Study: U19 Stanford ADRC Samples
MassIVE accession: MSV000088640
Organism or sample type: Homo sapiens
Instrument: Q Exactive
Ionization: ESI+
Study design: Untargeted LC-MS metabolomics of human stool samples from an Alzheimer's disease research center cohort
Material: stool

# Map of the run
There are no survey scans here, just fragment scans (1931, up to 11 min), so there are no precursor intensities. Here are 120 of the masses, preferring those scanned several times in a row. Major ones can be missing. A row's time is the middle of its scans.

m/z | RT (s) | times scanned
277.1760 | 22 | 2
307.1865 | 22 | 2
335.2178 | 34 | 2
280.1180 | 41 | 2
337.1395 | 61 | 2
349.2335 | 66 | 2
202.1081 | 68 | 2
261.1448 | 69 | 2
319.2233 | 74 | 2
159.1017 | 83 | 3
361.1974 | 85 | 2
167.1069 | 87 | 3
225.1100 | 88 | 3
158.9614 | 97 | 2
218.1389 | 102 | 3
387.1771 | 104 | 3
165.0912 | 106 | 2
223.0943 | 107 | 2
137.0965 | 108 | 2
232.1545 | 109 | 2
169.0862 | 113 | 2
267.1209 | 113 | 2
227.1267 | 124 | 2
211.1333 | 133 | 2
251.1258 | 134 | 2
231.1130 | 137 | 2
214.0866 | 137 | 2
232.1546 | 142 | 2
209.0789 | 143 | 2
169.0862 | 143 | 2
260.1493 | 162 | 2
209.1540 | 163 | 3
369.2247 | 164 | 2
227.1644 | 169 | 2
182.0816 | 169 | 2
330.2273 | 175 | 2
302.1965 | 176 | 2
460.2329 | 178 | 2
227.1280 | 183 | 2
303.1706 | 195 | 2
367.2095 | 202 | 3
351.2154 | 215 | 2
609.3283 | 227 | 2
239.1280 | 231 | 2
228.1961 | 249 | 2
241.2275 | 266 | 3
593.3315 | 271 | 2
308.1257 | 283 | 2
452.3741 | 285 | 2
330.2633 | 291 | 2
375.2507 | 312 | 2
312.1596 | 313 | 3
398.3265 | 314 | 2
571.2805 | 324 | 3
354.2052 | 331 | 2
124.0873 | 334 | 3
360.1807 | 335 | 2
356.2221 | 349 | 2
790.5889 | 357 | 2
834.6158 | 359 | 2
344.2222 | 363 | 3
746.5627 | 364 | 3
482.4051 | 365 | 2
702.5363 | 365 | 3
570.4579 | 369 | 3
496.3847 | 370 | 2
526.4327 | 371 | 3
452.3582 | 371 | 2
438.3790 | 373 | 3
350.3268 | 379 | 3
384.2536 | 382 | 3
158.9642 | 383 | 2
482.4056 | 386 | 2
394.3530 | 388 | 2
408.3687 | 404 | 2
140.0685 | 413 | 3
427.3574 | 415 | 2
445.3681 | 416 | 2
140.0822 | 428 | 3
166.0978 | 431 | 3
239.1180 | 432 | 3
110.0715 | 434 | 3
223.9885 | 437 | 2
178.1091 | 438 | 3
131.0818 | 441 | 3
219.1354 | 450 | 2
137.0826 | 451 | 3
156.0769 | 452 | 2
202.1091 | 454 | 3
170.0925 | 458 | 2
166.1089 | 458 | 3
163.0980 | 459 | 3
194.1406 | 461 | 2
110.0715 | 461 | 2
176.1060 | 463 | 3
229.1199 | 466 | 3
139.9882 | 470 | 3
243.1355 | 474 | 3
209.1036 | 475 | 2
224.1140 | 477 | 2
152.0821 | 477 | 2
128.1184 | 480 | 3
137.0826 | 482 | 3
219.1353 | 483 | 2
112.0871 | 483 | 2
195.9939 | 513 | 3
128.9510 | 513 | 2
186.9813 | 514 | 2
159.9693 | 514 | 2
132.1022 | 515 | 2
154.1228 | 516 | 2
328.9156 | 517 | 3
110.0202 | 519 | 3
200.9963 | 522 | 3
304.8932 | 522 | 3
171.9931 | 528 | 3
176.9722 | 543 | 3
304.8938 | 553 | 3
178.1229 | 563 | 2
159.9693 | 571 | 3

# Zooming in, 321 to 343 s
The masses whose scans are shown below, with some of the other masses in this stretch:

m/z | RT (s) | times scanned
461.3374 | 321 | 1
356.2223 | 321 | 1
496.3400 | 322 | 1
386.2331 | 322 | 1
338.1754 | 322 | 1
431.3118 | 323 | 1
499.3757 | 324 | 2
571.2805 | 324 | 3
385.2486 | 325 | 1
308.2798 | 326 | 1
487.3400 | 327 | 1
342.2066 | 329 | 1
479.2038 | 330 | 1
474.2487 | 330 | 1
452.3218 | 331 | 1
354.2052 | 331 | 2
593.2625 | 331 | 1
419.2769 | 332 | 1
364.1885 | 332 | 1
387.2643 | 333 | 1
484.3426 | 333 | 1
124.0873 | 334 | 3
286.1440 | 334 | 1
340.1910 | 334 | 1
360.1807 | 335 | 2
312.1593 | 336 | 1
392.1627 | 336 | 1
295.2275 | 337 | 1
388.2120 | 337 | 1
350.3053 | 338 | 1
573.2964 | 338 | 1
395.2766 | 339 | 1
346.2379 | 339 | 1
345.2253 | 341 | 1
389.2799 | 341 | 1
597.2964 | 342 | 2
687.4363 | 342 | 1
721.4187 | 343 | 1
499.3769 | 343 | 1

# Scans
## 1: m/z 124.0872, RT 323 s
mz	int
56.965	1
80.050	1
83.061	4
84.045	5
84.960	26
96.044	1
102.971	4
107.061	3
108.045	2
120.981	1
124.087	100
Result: Ion formula probably C6H10N3+. The call may need more than this one scan.

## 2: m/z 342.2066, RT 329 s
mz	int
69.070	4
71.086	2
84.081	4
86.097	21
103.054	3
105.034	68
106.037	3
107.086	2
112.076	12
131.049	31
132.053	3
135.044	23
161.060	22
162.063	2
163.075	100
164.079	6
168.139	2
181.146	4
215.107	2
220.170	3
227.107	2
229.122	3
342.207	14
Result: The ion is C21H28NO3+.
Peak assignments: 86.097 = C5H12N+; 105.034 = C7H5O+; 112.076 = C6H10NO+; 131.049 = C9H7O+; 135.044 = C8H7O2+; 161.060 = C10H9O2+; 163.075 = C10H11O2+; 342.207 = C21H28NO3+ precursor

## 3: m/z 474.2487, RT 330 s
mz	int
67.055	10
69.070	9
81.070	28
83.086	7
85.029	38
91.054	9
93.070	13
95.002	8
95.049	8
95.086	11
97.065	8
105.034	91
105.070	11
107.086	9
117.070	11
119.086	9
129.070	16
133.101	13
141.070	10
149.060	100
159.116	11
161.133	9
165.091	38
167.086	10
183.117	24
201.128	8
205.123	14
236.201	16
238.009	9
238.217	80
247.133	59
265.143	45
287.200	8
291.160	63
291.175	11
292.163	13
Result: Ion formula probably C26H36NO7+.
Peak assignments: 67.055 = C5H7+; 69.070 = C5H9+; 81.070 = C6H9+; 83.086 = C6H11+; 85.029 = C4H5O2+; 91.054 = C7H7+; 93.070 = C7H9+; 95.049 = C6H7O+; 95.086 = C7H11+; 97.065 = C6H9O+; 105.034 = C7H5O+; 105.070 = C8H9+; 107.086 = C8H11+; 117.070 = C9H9+; 119.086 = C9H11+; 129.070 = C10H9+; 133.101 = C10H13+; 141.070 = C11H9+; 149.060 = C9H9O2+; 159.116 = C12H15+; 161.133 = C12H17+; 165.091 = C10H13O2+; 167.086 = C13H11+; 183.117 = C14H15+; 201.128 = C14H17O+; 205.123 = C13H17O2+; 236.201 = C15H26NO+; 238.217 = C15H28NO+; 247.133 = C15H19O3+; 265.143 = C15H21O4+; 287.200 = C19H27O2+; 291.160 = C17H23O4+; 291.175 = C21H23O+
Chance of each structure for C26H32O7 [M+NH4]+: CC12OC3CC(O1)C1(C=O)C4CCC5(C)C(c6ccc(=O)oc6)CCC5(O)C4CCC1(C3)O2: 0.14; something else: 0.86

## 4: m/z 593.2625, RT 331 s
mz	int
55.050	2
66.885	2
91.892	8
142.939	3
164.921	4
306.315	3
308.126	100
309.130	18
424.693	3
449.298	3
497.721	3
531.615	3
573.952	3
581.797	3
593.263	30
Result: The ion is C34H38N2NaO6+. This ion alone may not settle the call.
Peak assignments: 308.126 = C17H19NNaO3+; 593.263 = C34H38N2NaO6+ precursor

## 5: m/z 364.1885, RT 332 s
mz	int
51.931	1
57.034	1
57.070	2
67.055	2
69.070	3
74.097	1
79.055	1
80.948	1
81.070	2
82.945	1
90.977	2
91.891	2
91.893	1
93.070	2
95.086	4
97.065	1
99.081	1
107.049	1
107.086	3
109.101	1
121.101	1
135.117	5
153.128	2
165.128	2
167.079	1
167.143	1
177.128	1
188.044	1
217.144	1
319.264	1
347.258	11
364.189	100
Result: The ion is C21H27NNaO3+. This ion alone may not settle the call.
Peak assignments: 57.034 = C3H5O+; 57.070 = C4H9+; 67.055 = C5H7+; 69.070 = C5H9+; 74.097 = C4H12N+; 79.055 = C6H7+; 81.070 = C6H9+; 93.070 = C7H9+; 95.086 = C7H11+; 97.065 = C6H9O+; 99.081 = C6H11O+; 107.049 = C7H7O+; 107.086 = C8H11+; 109.101 = C8H13+; 121.101 = C9H13+; 135.117 = C10H15+; 153.128 = C10H17O+; 165.128 = C11H17O+; 167.143 = C11H19O+; 177.128 = C12H17O+; 364.189 = C21H27NNaO3+ precursor

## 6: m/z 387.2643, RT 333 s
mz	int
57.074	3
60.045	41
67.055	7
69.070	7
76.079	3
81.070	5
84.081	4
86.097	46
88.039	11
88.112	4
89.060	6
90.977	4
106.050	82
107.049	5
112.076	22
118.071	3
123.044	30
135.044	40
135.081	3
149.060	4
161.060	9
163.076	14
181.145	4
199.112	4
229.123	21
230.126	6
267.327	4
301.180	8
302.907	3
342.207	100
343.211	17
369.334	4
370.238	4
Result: The ion is C23H35N2O3+.
Peak assignments: 60.045 = C2H6NO+; 67.055 = C5H7+; 69.070 = C5H9+; 81.070 = C6H9+; 86.097 = C5H12N+; 88.039 = C3H6NO2+; 106.050 = C3H8NO3+; 107.049 = C7H7O+; 112.076 = C6H10NO+; 123.044 = C7H7O2+; 135.044 = C8H7O2+; 161.060 = C10H9O2+; 163.076 = C10H11O2+; 199.112 = C14H15O+; 229.123 = C15H17O2+; 301.180 = C19H25O3+; 342.207 = C21H28NO3+; 370.238 = C23H32NO3+

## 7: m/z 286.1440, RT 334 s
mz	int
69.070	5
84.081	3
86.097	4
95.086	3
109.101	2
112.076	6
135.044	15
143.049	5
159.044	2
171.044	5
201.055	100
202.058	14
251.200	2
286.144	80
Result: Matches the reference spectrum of Piperine. Formula C17H19NO3, ion [M+H]+, structure O=C(C=CC=Cc1ccc2c(c1)OCO2)N1CCCCC1. No standard was run, so an isomer is possible.
Peak assignments: 69.070 = C5H9+; 84.081 = C5H10N+ tetrahydropyridinium (piperidine type); 86.097 = C5H12N+ from *N1CCCCC1; 112.076 = C6H10NO+ from *C(=O)N1CCCCC1; 135.044 = C8H7O2+; 143.049 = C10H7O+; 159.044 = C10H7O2+; 171.044 = C11H7O2+; 201.055 = C12H9O3+ from *C(=O)C=CC=Cc1ccc2c(c1)OCO2; 286.144 = C17H20NO3+ precursor

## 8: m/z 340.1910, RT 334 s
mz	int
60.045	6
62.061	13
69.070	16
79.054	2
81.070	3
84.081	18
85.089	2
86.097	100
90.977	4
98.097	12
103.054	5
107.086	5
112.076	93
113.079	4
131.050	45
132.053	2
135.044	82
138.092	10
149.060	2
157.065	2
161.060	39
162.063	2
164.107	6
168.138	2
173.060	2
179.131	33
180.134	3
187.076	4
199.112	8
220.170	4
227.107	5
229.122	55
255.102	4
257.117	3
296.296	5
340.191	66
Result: The ion is C21H26NO3+. Class: Benzodioxoles.
Peak assignments: 60.045 = C2H6NO+; 62.061 = C2H8NO+; 69.070 = C5H9+; 84.081 = C5H10N+; 86.097 = C5H12N+; 98.097 = C6H12N+; 103.054 = C8H7+; 107.086 = C8H11+; 112.076 = C6H10NO+; 131.050 = C9H7O+; 135.044 = C8H7O2+; 138.092 = C8H12NO+; 161.060 = C10H9O2+; 164.107 = C10H14NO+; 179.131 = C11H17NO+•; 199.112 = C14H15O+; 227.107 = C15H15O2+; 229.122 = C15H17O2+; 255.102 = C16H15O3+; 340.191 = C21H26NO3+ precursor

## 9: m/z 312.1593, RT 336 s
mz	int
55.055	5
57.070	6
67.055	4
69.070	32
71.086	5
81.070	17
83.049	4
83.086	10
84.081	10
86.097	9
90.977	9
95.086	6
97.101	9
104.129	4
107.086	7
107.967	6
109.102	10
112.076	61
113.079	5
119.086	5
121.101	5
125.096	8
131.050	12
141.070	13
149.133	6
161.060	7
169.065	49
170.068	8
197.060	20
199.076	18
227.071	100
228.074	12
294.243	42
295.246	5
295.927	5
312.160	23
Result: [M+H]+ of C19H21NO3; best candidate, uncertain: Piperettine, O=C(C=CC=CC=Cc1ccc2c(c1)OCO2)N1CCCCC1.
Peak assignments: 55.055 = C4H7+; 57.070 = C4H9+; 67.055 = C5H7+; 69.070 = C5H9+; 71.086 = C5H11+; 81.070 = C6H9+; 83.049 = C5H7O+; 83.086 = C6H11+; 84.081 = C5H10N+; 86.097 = C5H12N+; 95.086 = C7H11+; 97.101 = C7H13+; 107.086 = C8H11+; 109.102 = C8H13+; 112.076 = C6H10NO+; 119.086 = C9H11+; 121.101 = C9H13+; 125.096 = C8H13O+; 131.050 = C9H7O+; 141.070 = C11H9+; 149.133 = C11H17+; 161.060 = C10H9O2+; 169.065 = C12H9O+; 197.060 = C13H9O2+; 199.076 = C13H11O2+; 227.071 = C14H11O3+; 312.160 = C19H22NO3+ precursor
Chance of each structure for C19H21NO3 [M+H]+: Piperettine, O=C(C=CC=CC=Cc1ccc2c(c1)OCO2)N1CCCCC1: 0.69; something else: 0.31

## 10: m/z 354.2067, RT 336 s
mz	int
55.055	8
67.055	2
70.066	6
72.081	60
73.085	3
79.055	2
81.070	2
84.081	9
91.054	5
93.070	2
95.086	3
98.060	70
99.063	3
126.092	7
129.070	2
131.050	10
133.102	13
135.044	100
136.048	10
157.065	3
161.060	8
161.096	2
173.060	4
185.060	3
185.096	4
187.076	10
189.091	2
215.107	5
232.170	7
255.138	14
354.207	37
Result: The ion is C22H28NO3+.
Peak assignments: 55.055 = C4H7+; 70.066 = C4H8N+; 72.081 = C4H10N+; 84.081 = C5H10N+; 91.054 = C7H7+; 98.060 = C5H8NO+; 126.092 = C7H12NO+; 131.050 = C9H7O+; 133.102 = C10H13+; 135.044 = C8H7O2+; 161.060 = C10H9O2+; 187.076 = C12H11O2+; 215.107 = C14H15O2+; 232.170 = C15H22NO+; 255.138 = C17H19O2+; 354.207 = C22H28NO3+ precursor

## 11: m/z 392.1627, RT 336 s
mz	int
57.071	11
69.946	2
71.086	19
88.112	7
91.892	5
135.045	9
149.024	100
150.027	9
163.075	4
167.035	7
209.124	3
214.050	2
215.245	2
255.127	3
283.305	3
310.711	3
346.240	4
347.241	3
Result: Ion C22H27KNO3+, likely [M+K]+ of C22H27NO3; structure open. This ion alone may not settle the call.
Peak assignments: 57.071 = C4H9+; 71.086 = C5H11+; 88.112 = C5H14N+; 135.045 = C8H7O2+; 149.024 = C8H5O3+; 163.075 = C10H11O2+

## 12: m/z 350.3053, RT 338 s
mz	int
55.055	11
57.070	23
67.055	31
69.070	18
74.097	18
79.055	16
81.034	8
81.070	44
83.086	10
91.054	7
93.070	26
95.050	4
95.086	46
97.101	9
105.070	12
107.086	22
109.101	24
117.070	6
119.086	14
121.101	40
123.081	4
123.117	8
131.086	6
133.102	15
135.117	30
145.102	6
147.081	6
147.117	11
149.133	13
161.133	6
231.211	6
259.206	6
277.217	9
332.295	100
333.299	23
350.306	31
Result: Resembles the [M+H-H2O]+ spectrum of FA 16:1 (m/z 237.2213); the precursor differs by +C6H11NO. That gives C22H40NO2+. Treat the relationship as a lead only.
Peak assignments: 55.055 = C4H7+; 57.070 = C4H9+; 67.055 = C5H7+; 69.070 = C5H9+; 79.055 = C6H7+; 81.070 = C6H9+; 83.086 = C6H11+; 93.070 = C7H9+; 95.086 = C7H11+; 97.101 = C7H13+; 105.070 = C8H9+; 107.086 = C8H11+; 109.101 = C8H13+; 119.086 = C9H11+; 121.101 = C9H13+; 123.081 = C8H11O+; 123.117 = C9H15+; 133.102 = C10H13+; 135.117 = C10H15+; 149.133 = C11H17+; 332.295 = C22H38NO+; 350.306 = C22H40NO2+ precursor

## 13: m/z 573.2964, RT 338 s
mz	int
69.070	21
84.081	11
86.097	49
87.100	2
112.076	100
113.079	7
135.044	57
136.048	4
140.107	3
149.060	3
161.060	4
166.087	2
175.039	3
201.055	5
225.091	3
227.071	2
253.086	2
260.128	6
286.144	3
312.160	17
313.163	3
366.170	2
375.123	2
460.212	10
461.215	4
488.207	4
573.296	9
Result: Ion C34H41N2O6+, likely [M+H]+ of C34H40N2O6; structure open.
Peak assignments: 69.070 = C5H9+; 84.081 = C5H10N+; 86.097 = C5H12N+; 112.076 = C6H10NO+; 135.044 = C8H7O2+; 161.060 = C10H9O2+; 201.055 = C12H9O3+; 260.128 = C15H18NO3+; 312.160 = C19H22NO3+; 460.212 = C28H30NO5+; 488.207 = C29H30NO6+; 573.296 = C34H41N2O6+ precursor

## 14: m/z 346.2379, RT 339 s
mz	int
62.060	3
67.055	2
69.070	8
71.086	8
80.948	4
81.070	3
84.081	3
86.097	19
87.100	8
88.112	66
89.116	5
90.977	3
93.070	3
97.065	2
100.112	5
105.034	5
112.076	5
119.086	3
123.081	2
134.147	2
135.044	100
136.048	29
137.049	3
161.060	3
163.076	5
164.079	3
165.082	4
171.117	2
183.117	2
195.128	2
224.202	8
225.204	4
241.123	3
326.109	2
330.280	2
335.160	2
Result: Ion C21H32NO3+, likely [M+H]+ of C21H31NO3; structure open. Class: Benzodioxoles.
Peak assignments: 69.070 = C5H9+; 71.086 = C5H11+; 86.097 = C5H12N+; 88.112 = C5H14N+; 100.112 = C6H14N+; 105.034 = C7H5O+; 112.076 = C6H10NO+; 135.044 = C8H7O2+; 163.076 = C10H11O2+; 224.202 = C14H26NO+
Chance of each structure for C21H31NO3 [M+H]+: CCC(C)CNC(=O)CCCCCCC=Cc1ccc2c(c1)OCO2 (in silico): 0.05; CC(C)CCNC(=O)CCCCCCC=Cc1ccc2c(c1)OCO2 (in silico): 0.05; something else: 0.90

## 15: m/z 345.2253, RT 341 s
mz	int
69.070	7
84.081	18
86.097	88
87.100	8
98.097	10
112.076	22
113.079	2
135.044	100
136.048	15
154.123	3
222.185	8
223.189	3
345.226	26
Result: By mass alone: 112.076 C6H10NO+, 98.097 C6H12N+, 86.097 C5H12N+, 84.081 C5H10N+, 69.070 C5H9+. No formula scored well. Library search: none.

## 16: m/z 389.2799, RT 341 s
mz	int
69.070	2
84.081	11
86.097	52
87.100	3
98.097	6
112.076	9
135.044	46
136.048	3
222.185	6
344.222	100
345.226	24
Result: Ion C23H37N2O3+, likely [M+NH4]+ of C23H33NO3; structure open. Class: Benzodioxoles.
Peak assignments: 84.081 = C5H10N+; 86.097 = C5H12N+; 98.097 = C6H12N+; 112.076 = C6H10NO+; 135.044 = C8H7O2+; 222.185 = C14H24NO+; 344.222 = C21H30NO3+
Chance of each structure for C23H33NO3 [M+NH4]+: 11-(1,3-benzodioxol-5-yl)-1-piperidin-1-ylundec-10-en-1-one, O=C(CCCCCCCCC=Cc1ccc2c(c1)OCO2)N1CCCCC1 (in silico): 0.21; something else: 0.79

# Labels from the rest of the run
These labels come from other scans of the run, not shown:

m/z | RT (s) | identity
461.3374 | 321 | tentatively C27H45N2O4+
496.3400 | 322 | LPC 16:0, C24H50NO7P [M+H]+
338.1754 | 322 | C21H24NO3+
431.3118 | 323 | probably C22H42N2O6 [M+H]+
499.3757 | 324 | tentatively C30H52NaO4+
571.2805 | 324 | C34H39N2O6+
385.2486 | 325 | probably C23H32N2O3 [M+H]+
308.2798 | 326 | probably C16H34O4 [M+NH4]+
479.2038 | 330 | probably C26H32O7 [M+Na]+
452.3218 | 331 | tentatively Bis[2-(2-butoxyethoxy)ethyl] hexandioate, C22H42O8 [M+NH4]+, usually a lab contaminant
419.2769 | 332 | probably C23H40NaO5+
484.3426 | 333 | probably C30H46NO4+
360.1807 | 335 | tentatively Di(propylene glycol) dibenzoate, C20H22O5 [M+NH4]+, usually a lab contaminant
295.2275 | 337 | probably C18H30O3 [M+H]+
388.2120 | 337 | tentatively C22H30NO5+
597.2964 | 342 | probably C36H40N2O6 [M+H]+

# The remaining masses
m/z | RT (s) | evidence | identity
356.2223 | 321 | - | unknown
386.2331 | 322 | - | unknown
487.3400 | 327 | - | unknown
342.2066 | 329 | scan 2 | C21H28NO3+
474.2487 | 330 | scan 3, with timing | probably [M+NH4]+ of the molecule that gives 479.2038 (C26H32O7)
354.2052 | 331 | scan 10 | C22H28NO3+
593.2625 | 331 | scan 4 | probably C34H38N2NaO6+
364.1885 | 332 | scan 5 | probably C21H27NNaO3+
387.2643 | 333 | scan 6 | C23H35N2O3+
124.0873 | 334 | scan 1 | tentatively C6H10N3+
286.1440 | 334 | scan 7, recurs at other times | putatively Piperine, C17H19NO3 [M+H]+ (perhaps background, or a peak's tail)
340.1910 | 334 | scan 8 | C21H26NO3+
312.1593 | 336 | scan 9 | tentatively Piperettine, C19H21NO3 [M+H]+
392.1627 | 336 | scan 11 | probably C22H27NO3 [M+K]+
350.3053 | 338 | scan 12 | C22H40NO2+
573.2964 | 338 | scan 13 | probably C34H40N2O6 [M+H]+
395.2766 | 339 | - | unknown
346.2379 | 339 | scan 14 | probably C21H31NO3 [M+H]+
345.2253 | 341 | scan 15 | unknown
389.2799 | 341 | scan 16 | probably C23H33NO3 [M+NH4]+
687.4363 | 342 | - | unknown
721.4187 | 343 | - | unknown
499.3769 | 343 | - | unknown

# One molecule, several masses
- At 330 s, 2 masses probably come from one molecule, C26H32O7: 479.2038 [M+Na]+ and 474.2487 [M+NH4]+.